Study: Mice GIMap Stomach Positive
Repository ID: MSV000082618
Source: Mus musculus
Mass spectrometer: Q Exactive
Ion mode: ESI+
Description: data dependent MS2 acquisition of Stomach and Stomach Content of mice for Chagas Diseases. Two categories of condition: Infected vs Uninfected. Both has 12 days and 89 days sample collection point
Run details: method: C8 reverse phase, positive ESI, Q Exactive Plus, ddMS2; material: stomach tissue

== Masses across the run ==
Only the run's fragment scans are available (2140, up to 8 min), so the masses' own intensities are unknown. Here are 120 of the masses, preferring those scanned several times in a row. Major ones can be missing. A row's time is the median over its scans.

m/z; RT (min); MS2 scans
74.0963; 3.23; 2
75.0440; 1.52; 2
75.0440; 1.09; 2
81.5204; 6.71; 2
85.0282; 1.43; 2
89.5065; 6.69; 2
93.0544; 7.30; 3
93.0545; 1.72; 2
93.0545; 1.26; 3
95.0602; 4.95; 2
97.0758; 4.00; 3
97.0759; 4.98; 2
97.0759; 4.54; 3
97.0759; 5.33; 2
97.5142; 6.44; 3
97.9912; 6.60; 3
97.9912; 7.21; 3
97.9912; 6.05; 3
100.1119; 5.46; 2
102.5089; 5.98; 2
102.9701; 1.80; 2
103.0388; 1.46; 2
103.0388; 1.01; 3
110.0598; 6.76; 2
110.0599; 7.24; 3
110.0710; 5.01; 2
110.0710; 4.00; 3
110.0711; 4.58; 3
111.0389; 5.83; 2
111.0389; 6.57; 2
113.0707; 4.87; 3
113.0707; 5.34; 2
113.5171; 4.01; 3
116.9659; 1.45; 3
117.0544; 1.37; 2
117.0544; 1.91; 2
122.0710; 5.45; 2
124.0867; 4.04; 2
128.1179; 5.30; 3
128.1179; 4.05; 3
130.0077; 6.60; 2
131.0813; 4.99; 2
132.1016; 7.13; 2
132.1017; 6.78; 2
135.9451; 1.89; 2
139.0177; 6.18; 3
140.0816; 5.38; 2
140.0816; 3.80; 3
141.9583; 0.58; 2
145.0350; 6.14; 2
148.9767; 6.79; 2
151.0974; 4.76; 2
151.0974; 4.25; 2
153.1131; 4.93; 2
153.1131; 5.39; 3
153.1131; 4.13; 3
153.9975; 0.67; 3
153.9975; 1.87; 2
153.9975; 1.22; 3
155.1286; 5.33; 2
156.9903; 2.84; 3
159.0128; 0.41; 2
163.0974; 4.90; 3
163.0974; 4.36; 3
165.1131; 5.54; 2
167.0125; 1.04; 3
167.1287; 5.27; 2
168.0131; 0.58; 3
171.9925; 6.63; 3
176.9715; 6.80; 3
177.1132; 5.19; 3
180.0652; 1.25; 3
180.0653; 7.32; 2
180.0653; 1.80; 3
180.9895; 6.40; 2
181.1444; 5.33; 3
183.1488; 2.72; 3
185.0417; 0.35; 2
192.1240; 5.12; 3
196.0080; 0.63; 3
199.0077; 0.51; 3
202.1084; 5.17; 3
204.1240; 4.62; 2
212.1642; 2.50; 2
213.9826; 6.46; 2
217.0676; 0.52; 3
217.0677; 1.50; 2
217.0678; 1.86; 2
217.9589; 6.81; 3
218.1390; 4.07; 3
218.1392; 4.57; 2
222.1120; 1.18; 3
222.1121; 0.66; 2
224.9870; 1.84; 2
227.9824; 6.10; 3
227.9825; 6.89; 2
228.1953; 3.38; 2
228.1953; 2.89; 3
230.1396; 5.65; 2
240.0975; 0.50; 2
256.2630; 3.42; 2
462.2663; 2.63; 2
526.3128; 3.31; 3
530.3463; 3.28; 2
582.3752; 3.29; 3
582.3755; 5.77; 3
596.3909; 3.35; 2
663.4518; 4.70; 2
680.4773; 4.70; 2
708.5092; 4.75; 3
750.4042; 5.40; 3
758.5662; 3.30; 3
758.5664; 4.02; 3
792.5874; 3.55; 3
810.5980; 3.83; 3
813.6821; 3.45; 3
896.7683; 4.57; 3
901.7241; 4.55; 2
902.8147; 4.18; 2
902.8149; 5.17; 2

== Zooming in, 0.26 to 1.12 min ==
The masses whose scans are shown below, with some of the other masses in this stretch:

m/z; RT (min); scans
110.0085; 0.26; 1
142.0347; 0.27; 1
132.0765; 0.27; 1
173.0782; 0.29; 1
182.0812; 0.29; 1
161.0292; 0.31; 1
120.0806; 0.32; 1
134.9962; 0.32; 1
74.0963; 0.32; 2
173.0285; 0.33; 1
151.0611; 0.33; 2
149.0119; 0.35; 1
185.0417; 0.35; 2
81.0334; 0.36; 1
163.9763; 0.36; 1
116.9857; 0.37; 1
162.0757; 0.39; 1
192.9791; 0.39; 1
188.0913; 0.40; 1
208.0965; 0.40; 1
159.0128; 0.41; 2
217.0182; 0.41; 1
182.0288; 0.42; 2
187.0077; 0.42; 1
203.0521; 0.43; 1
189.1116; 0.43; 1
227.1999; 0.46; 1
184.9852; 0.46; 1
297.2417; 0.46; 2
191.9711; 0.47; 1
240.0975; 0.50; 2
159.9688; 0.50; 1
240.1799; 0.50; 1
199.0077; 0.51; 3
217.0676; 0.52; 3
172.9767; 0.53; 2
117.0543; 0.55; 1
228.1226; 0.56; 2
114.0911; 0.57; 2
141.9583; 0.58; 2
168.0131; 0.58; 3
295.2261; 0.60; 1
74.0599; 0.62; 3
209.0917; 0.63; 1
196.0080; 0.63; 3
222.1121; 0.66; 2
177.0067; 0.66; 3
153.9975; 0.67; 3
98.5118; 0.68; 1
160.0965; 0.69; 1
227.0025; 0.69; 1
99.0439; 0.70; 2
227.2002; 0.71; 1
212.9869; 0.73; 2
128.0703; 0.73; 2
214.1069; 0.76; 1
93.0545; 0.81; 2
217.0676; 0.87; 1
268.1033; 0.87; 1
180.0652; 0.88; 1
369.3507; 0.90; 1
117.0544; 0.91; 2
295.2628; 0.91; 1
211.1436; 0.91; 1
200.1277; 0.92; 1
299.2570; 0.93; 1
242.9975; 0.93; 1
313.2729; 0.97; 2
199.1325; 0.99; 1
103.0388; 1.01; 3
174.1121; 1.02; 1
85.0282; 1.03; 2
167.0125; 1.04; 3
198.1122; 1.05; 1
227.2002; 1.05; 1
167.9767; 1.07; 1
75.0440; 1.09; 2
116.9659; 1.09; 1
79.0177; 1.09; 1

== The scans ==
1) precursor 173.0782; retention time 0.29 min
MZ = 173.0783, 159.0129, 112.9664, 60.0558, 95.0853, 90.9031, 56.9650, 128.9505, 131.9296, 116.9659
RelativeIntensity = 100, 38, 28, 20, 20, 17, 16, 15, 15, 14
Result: Not annotated.

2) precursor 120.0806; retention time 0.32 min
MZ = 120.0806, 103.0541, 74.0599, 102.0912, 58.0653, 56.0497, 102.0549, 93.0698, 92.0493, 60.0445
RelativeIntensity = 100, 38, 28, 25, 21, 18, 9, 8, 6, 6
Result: Ion formula C8H10N+; adduct and structure open.

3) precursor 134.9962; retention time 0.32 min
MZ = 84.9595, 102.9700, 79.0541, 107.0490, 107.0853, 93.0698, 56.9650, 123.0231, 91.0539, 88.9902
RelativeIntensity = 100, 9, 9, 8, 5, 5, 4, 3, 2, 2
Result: Reads as inorganic or metal-containing ion.

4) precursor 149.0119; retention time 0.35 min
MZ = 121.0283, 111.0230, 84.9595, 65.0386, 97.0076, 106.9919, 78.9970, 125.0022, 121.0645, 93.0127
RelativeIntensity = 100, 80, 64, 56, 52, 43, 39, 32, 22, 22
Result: No annotation.

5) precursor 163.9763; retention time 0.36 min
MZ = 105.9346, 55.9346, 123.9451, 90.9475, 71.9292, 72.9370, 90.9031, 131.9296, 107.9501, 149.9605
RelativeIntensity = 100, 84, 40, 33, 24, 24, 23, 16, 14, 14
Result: Reads as inorganic or metal-containing ion.

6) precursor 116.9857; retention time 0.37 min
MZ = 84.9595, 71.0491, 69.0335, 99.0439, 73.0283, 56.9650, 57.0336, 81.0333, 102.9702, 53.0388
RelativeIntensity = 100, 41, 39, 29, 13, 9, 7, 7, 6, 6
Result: Mass differences fit CH4O to 84.9595.

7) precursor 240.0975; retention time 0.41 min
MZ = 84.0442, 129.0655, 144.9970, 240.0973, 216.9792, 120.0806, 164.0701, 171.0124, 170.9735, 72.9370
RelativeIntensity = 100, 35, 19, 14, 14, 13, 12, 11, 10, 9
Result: Ion formula probably C10H14N3O4+. The call may need more than this one scan.
Candidates for C10H13N3O4 [M+H]+, with the chance of each: N-(2,6-dioxopiperidin-3-yl)-5-oxopyrrolidine-2-carboxamide, O=C1CCC(NC(=O)C2CCC(=O)N2)C(=O)N1: 0.16 | not listed: 0.84
Peaks: m/z 84.0442 C4H6NO+ | m/z 120.0806 C8H10N+ | m/z 129.0655 C5H9N2O2+ | m/z 164.0701 C9H10NO2+ | m/z 240.0973 precursor

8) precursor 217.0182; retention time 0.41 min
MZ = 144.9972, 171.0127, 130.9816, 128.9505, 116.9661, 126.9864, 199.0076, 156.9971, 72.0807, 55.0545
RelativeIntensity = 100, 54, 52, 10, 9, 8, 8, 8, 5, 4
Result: Mass differences fit CH2O2 to 171.0127.

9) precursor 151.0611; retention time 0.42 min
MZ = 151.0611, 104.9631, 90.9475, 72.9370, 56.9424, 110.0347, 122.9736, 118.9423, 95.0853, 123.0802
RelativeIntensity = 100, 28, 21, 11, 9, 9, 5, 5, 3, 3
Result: Ion formula C6H7N4O+; adduct and structure open.

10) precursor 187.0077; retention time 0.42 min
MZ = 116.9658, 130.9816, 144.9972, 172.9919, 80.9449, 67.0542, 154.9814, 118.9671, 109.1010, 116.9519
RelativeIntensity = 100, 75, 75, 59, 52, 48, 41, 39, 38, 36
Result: Mass differences fit CH4O to 154.9814, C2H2O to 144.9972. Low-mass fragments fit 67.0542 C5H7+.

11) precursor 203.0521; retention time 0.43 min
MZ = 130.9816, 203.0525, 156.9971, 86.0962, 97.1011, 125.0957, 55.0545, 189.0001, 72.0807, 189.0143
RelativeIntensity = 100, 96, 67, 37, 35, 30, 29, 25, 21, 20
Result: No annotation.

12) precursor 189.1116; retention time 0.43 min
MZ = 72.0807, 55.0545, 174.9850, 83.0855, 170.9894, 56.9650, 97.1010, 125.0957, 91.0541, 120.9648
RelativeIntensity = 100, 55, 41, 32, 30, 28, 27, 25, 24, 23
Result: Mass differences fit CH2O2 + H2O to 125.0957. Low-mass fragments fit 125.0957 C8H13O+, 97.1010 C7H13+, 83.0855 C6H11+, 72.0807 C4H10N+, 55.0545 C4H7+.

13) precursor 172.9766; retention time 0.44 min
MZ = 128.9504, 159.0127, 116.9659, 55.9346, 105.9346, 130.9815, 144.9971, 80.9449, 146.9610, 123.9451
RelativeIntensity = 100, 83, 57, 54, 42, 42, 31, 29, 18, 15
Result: Reads as inorganic or metal-containing ion.

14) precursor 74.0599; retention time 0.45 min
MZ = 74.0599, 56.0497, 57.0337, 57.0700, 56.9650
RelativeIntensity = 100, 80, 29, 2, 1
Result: Tentatively Aminoacetone, CC(=O)CN (C3H7NO, [M+H]+).
Candidates for C3H7NO [M+H]+, with the chance of each: Aminoacetone, CC(=O)CN: 0.52 | not listed: 0.48
Peaks: m/z 56.0497 C3H6N+ | m/z 57.0337 C3H5O+ | m/z 74.0599 precursor

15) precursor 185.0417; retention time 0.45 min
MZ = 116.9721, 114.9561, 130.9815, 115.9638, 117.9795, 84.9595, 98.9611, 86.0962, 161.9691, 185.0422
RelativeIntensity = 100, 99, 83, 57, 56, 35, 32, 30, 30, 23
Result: Unknown.

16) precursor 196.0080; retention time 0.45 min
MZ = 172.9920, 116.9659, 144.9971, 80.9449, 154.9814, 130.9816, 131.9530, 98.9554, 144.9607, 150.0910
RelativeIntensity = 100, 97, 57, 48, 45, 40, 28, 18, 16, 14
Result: Reads as inorganic or metal-containing ion.

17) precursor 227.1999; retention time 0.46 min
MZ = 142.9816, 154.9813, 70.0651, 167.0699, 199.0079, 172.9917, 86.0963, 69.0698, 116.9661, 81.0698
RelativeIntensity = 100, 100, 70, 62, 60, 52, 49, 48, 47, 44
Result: Low-mass fragments fit 81.0698 C6H9+, 69.0698 C5H9+.

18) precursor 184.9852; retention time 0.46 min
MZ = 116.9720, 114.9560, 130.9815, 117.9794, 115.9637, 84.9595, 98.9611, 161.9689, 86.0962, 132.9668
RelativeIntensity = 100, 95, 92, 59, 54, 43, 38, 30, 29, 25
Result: Unknown.

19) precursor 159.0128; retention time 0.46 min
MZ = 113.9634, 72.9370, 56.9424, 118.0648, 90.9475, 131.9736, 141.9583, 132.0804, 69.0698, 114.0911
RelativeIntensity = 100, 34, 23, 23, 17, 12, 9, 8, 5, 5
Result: Reads as inorganic or metal-containing ion.

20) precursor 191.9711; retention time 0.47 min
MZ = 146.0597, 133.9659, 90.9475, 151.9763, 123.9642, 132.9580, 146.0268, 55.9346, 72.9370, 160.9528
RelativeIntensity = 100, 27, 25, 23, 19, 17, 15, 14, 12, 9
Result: Reads as inorganic or metal-containing ion.

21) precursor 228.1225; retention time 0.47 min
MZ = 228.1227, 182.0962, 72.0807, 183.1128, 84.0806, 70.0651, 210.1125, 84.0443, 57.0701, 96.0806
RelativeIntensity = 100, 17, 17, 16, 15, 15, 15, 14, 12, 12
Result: Ion formula C11H18NO4+; adduct and structure open.
Peaks: m/z 57.0701 C4H9+ | m/z 70.0651 C4H8N+ | m/z 72.0807 C4H10N+ | m/z 84.0443 C4H6NO+ | m/z 84.0806 C5H10N+ | m/z 96.0806 C6H10N+ | m/z 210.1125 C11H16NO3+ | m/z 228.1227 precursor

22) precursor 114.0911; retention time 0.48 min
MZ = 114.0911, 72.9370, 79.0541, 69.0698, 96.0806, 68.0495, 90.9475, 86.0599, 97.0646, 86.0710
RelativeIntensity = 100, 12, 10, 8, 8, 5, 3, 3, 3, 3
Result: Tentatively Caprolactam, OC1=NCCCCC1 (C6H11NO, [M+H]+).
Candidates, with the chance of each: Caprolactam, OC1=NCCCCC1 as [M+H]+: 0.53 | Aminocaproic acid, NCCCCCC(=O)O as [M+H-H2O]+: 0.04 | not listed: 0.43
Peaks: m/z 68.0495 C4H6N+ | m/z 69.0698 C5H9+ | m/z 79.0541 C6H7+ | m/z 86.0599 C4H8NO+ | m/z 96.0806 C6H10N+ | m/z 97.0646 C6H9O+ | m/z 114.0911 precursor

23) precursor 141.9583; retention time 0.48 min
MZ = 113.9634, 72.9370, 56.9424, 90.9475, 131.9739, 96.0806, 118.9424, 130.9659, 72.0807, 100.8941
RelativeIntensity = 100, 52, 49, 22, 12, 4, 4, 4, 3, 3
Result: Reads as inorganic or metal-containing ion.

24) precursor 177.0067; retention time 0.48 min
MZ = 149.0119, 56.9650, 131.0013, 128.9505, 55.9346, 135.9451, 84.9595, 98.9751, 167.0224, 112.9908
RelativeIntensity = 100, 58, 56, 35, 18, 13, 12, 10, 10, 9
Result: Reads as inorganic or metal-containing ion.

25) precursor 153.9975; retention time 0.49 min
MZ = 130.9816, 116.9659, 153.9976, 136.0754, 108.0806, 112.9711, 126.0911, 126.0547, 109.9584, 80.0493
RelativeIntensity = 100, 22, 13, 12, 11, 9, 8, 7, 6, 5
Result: Reads as inorganic or metal-containing ion.

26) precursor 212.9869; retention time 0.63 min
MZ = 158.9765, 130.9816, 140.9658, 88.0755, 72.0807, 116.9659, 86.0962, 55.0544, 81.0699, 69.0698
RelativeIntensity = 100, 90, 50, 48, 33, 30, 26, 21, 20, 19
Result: No confident match or formula.

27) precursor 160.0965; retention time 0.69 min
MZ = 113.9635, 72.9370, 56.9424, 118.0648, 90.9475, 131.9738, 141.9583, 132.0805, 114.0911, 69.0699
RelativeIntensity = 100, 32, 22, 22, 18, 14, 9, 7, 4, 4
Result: Ion formula probably C7H14NO3+. Much of the strong signal is not assigned to this ion.

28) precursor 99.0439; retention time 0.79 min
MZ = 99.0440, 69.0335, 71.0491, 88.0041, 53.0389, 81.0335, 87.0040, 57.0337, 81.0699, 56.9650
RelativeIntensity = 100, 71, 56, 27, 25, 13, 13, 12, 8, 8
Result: Ion formula C5H7O2+; adduct and structure open.
Candidates for C5H6O2 [M+H]+, with the chance of each: Furfuryl alcohol, OCc1ccco1: 0.08 | 2-oxopent-3-enal, CC=CC(=O)C=O: 0.06 | 2H-pyran-5-one, O=C1C=CCOC1: 0.03 | not listed: 0.83
Peaks: m/z 53.0389 C4H5+ | m/z 57.0337 C3H5O+ | m/z 69.0335 C4H5O+ | m/z 71.0491 C4H7O+ | m/z 81.0335 C5H5O+ | m/z 99.0440 precursor

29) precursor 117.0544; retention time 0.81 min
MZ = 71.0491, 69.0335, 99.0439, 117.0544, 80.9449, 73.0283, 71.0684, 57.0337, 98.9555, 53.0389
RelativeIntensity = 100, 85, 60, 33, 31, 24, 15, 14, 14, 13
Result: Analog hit: Monomethyl glutaric acid | COC(=O)CCCC(=O)O | [M+H-H2O]+ | delta -12.0000 | -C. Ion formula C5H9O3+. The formula is firmer than the structure.
Peaks: m/z 53.0389 C4H5+ | m/z 57.0337 C3H5O+ | m/z 69.0335 C4H5O+ | m/z 71.0491 C4H7O+ | m/z 73.0283 C3H5O2+ | m/z 99.0439 C5H7O2+ | m/z 117.0544 precursor

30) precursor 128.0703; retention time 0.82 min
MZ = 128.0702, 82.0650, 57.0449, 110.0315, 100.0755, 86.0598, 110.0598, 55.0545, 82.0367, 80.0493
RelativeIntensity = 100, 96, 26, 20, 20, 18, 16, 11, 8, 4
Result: Ion formula C6H10NO2+; adduct and structure open.
Peaks: m/z 55.0545 C4H7+ | m/z 80.0493 C5H6N+ | m/z 82.0650 C5H8N+ | m/z 86.0598 C4H8NO+ | m/z 100.0755 C5H10NO+ | m/z 110.0598 C6H8NO+ | m/z 128.0702 precursor

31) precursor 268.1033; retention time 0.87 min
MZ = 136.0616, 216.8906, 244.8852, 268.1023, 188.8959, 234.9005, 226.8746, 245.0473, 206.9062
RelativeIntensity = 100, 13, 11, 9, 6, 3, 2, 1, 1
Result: [M+H]+ of C10H13N5O4; probably Adenosine, Nc1ncnc2c1ncn2C1OC(CO)C(O)C1O or a near isomer.
Candidates for C10H13N5O4 [M+H]+, with the chance of each: Adenosine, Nc1ncnc2c1ncn2C1OC(CO)C(O)C1O: 0.39 | not listed: 0.61
Peaks: m/z 136.0616 C5H6N5+ | m/z 268.1023 precursor

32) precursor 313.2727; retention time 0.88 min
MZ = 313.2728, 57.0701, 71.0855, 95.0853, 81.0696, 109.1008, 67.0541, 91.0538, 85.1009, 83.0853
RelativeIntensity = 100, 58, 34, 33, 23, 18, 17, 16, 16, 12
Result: Ion formula C19H37O3+; adduct and structure open. Class: Glycerolipids.
Peaks: m/z 57.0701 C4H9+ | m/z 67.0541 C5H7+ | m/z 71.0855 C5H11+ | m/z 81.0696 C6H9+ | m/z 83.0853 C6H11+ | m/z 85.1009 C6H13+ | m/z 91.0538 C7H7+ | m/z 95.0853 C7H11+ | m/z 109.1008 C8H13+ | m/z 313.2728 precursor

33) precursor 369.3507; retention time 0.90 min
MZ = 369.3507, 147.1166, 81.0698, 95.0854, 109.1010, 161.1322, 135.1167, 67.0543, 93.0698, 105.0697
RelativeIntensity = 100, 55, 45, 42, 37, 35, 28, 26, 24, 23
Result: Ion formula C27H45+; adduct and structure open.
Peaks: m/z 67.0543 C5H7+ | m/z 81.0698 C6H9+ | m/z 93.0698 C7H9+ | m/z 95.0854 C7H11+ | m/z 105.0697 C8H9+ | m/z 109.1010 C8H13+ | m/z 135.1167 C10H15+ | m/z 147.1166 C11H15+ | m/z 161.1322 C12H17+ | m/z 369.3507 precursor

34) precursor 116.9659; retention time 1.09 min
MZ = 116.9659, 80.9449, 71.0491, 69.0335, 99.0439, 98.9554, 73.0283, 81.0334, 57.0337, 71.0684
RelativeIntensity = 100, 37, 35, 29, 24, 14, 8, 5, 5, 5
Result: Mass differences fit H2O to 98.9554, 2 H2O to 80.9449.

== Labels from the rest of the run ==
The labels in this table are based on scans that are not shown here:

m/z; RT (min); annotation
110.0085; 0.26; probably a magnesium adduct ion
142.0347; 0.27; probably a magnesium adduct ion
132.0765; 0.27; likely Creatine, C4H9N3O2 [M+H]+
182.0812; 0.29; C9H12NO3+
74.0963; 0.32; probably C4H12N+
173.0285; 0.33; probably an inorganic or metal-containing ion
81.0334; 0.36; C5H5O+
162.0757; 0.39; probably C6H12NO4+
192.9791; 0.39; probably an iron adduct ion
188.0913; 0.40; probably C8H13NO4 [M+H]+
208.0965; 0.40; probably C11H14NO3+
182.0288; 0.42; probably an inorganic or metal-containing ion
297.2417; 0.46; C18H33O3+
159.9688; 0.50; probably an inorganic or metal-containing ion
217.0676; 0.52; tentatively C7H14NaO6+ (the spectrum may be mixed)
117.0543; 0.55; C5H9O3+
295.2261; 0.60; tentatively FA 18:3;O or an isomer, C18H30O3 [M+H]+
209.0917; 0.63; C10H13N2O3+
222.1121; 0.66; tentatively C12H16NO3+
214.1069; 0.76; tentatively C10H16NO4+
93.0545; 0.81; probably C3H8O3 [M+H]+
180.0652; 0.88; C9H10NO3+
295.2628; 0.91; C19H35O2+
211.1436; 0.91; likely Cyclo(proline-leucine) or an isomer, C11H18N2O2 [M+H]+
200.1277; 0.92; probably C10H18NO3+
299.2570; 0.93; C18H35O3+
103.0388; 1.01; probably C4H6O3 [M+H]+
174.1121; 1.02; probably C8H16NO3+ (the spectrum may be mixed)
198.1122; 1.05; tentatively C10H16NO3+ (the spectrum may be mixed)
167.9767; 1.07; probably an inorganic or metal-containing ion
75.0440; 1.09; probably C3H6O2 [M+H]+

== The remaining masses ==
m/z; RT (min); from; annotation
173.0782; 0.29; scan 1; unknown
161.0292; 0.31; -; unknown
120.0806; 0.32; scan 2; probably C8H10N+
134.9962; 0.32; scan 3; probably an inorganic or metal-containing ion
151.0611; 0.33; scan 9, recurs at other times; probably C6H7N4O+ (perhaps background, or a peak's tail)
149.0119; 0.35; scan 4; unknown
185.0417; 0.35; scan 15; unknown
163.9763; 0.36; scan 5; probably an inorganic or metal-containing ion
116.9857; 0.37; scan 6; unknown
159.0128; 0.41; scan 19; probably an inorganic or metal-containing ion
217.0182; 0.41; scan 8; unknown
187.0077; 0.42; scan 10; unknown
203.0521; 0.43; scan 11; unknown
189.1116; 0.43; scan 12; unknown
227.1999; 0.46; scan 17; unknown
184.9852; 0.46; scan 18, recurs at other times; unknown (perhaps background, or a peak's tail)
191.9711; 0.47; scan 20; probably an inorganic or metal-containing ion
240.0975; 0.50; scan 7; tentatively C10H14N3O4+
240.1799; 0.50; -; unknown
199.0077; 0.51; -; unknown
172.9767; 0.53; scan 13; probably an inorganic or metal-containing ion
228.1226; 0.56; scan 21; C11H18NO4+
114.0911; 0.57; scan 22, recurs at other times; tentatively Caprolactam, C6H11NO [M+H]+, usually a lab contaminant (perhaps background, or a peak's tail)
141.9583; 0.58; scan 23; probably an inorganic or metal-containing ion
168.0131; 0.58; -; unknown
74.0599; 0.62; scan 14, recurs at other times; tentatively Aminoacetone, C3H7NO [M+H]+ (perhaps background, or a peak's tail)
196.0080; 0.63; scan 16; probably an inorganic or metal-containing ion
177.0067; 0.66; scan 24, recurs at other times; probably an inorganic or metal-containing ion (perhaps background, or a peak's tail)
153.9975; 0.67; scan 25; probably an inorganic or metal-containing ion
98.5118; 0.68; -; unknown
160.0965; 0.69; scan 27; tentatively C7H14NO3+ (the spectrum may be mixed)
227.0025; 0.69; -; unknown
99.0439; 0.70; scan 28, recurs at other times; C5H7O2+ (perhaps background, or a peak's tail)
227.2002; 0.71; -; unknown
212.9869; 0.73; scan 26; unknown
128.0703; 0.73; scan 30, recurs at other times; C6H10NO2+ (perhaps background, or a peak's tail)
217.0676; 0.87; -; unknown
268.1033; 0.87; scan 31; likely Adenosine or an isomer, C10H13N5O4 [M+H]+
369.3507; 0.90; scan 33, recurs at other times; C27H45+ (perhaps background, or a peak's tail)
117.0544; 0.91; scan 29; C5H9O3+
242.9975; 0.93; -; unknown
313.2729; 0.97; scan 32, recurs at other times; C19H37O3+ (perhaps background, or a peak's tail)
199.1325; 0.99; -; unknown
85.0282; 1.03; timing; probably [M+H-H2O]+ of the molecule that gives 103.0388 (C4H6O3)
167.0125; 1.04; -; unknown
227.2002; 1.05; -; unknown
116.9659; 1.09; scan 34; unknown
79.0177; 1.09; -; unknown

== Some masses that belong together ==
- At 1.01 min, 2 masses probably come from one molecule, C4H6O3: 103.0388 [M+H]+ and 85.0282 [M+H-H2O]+.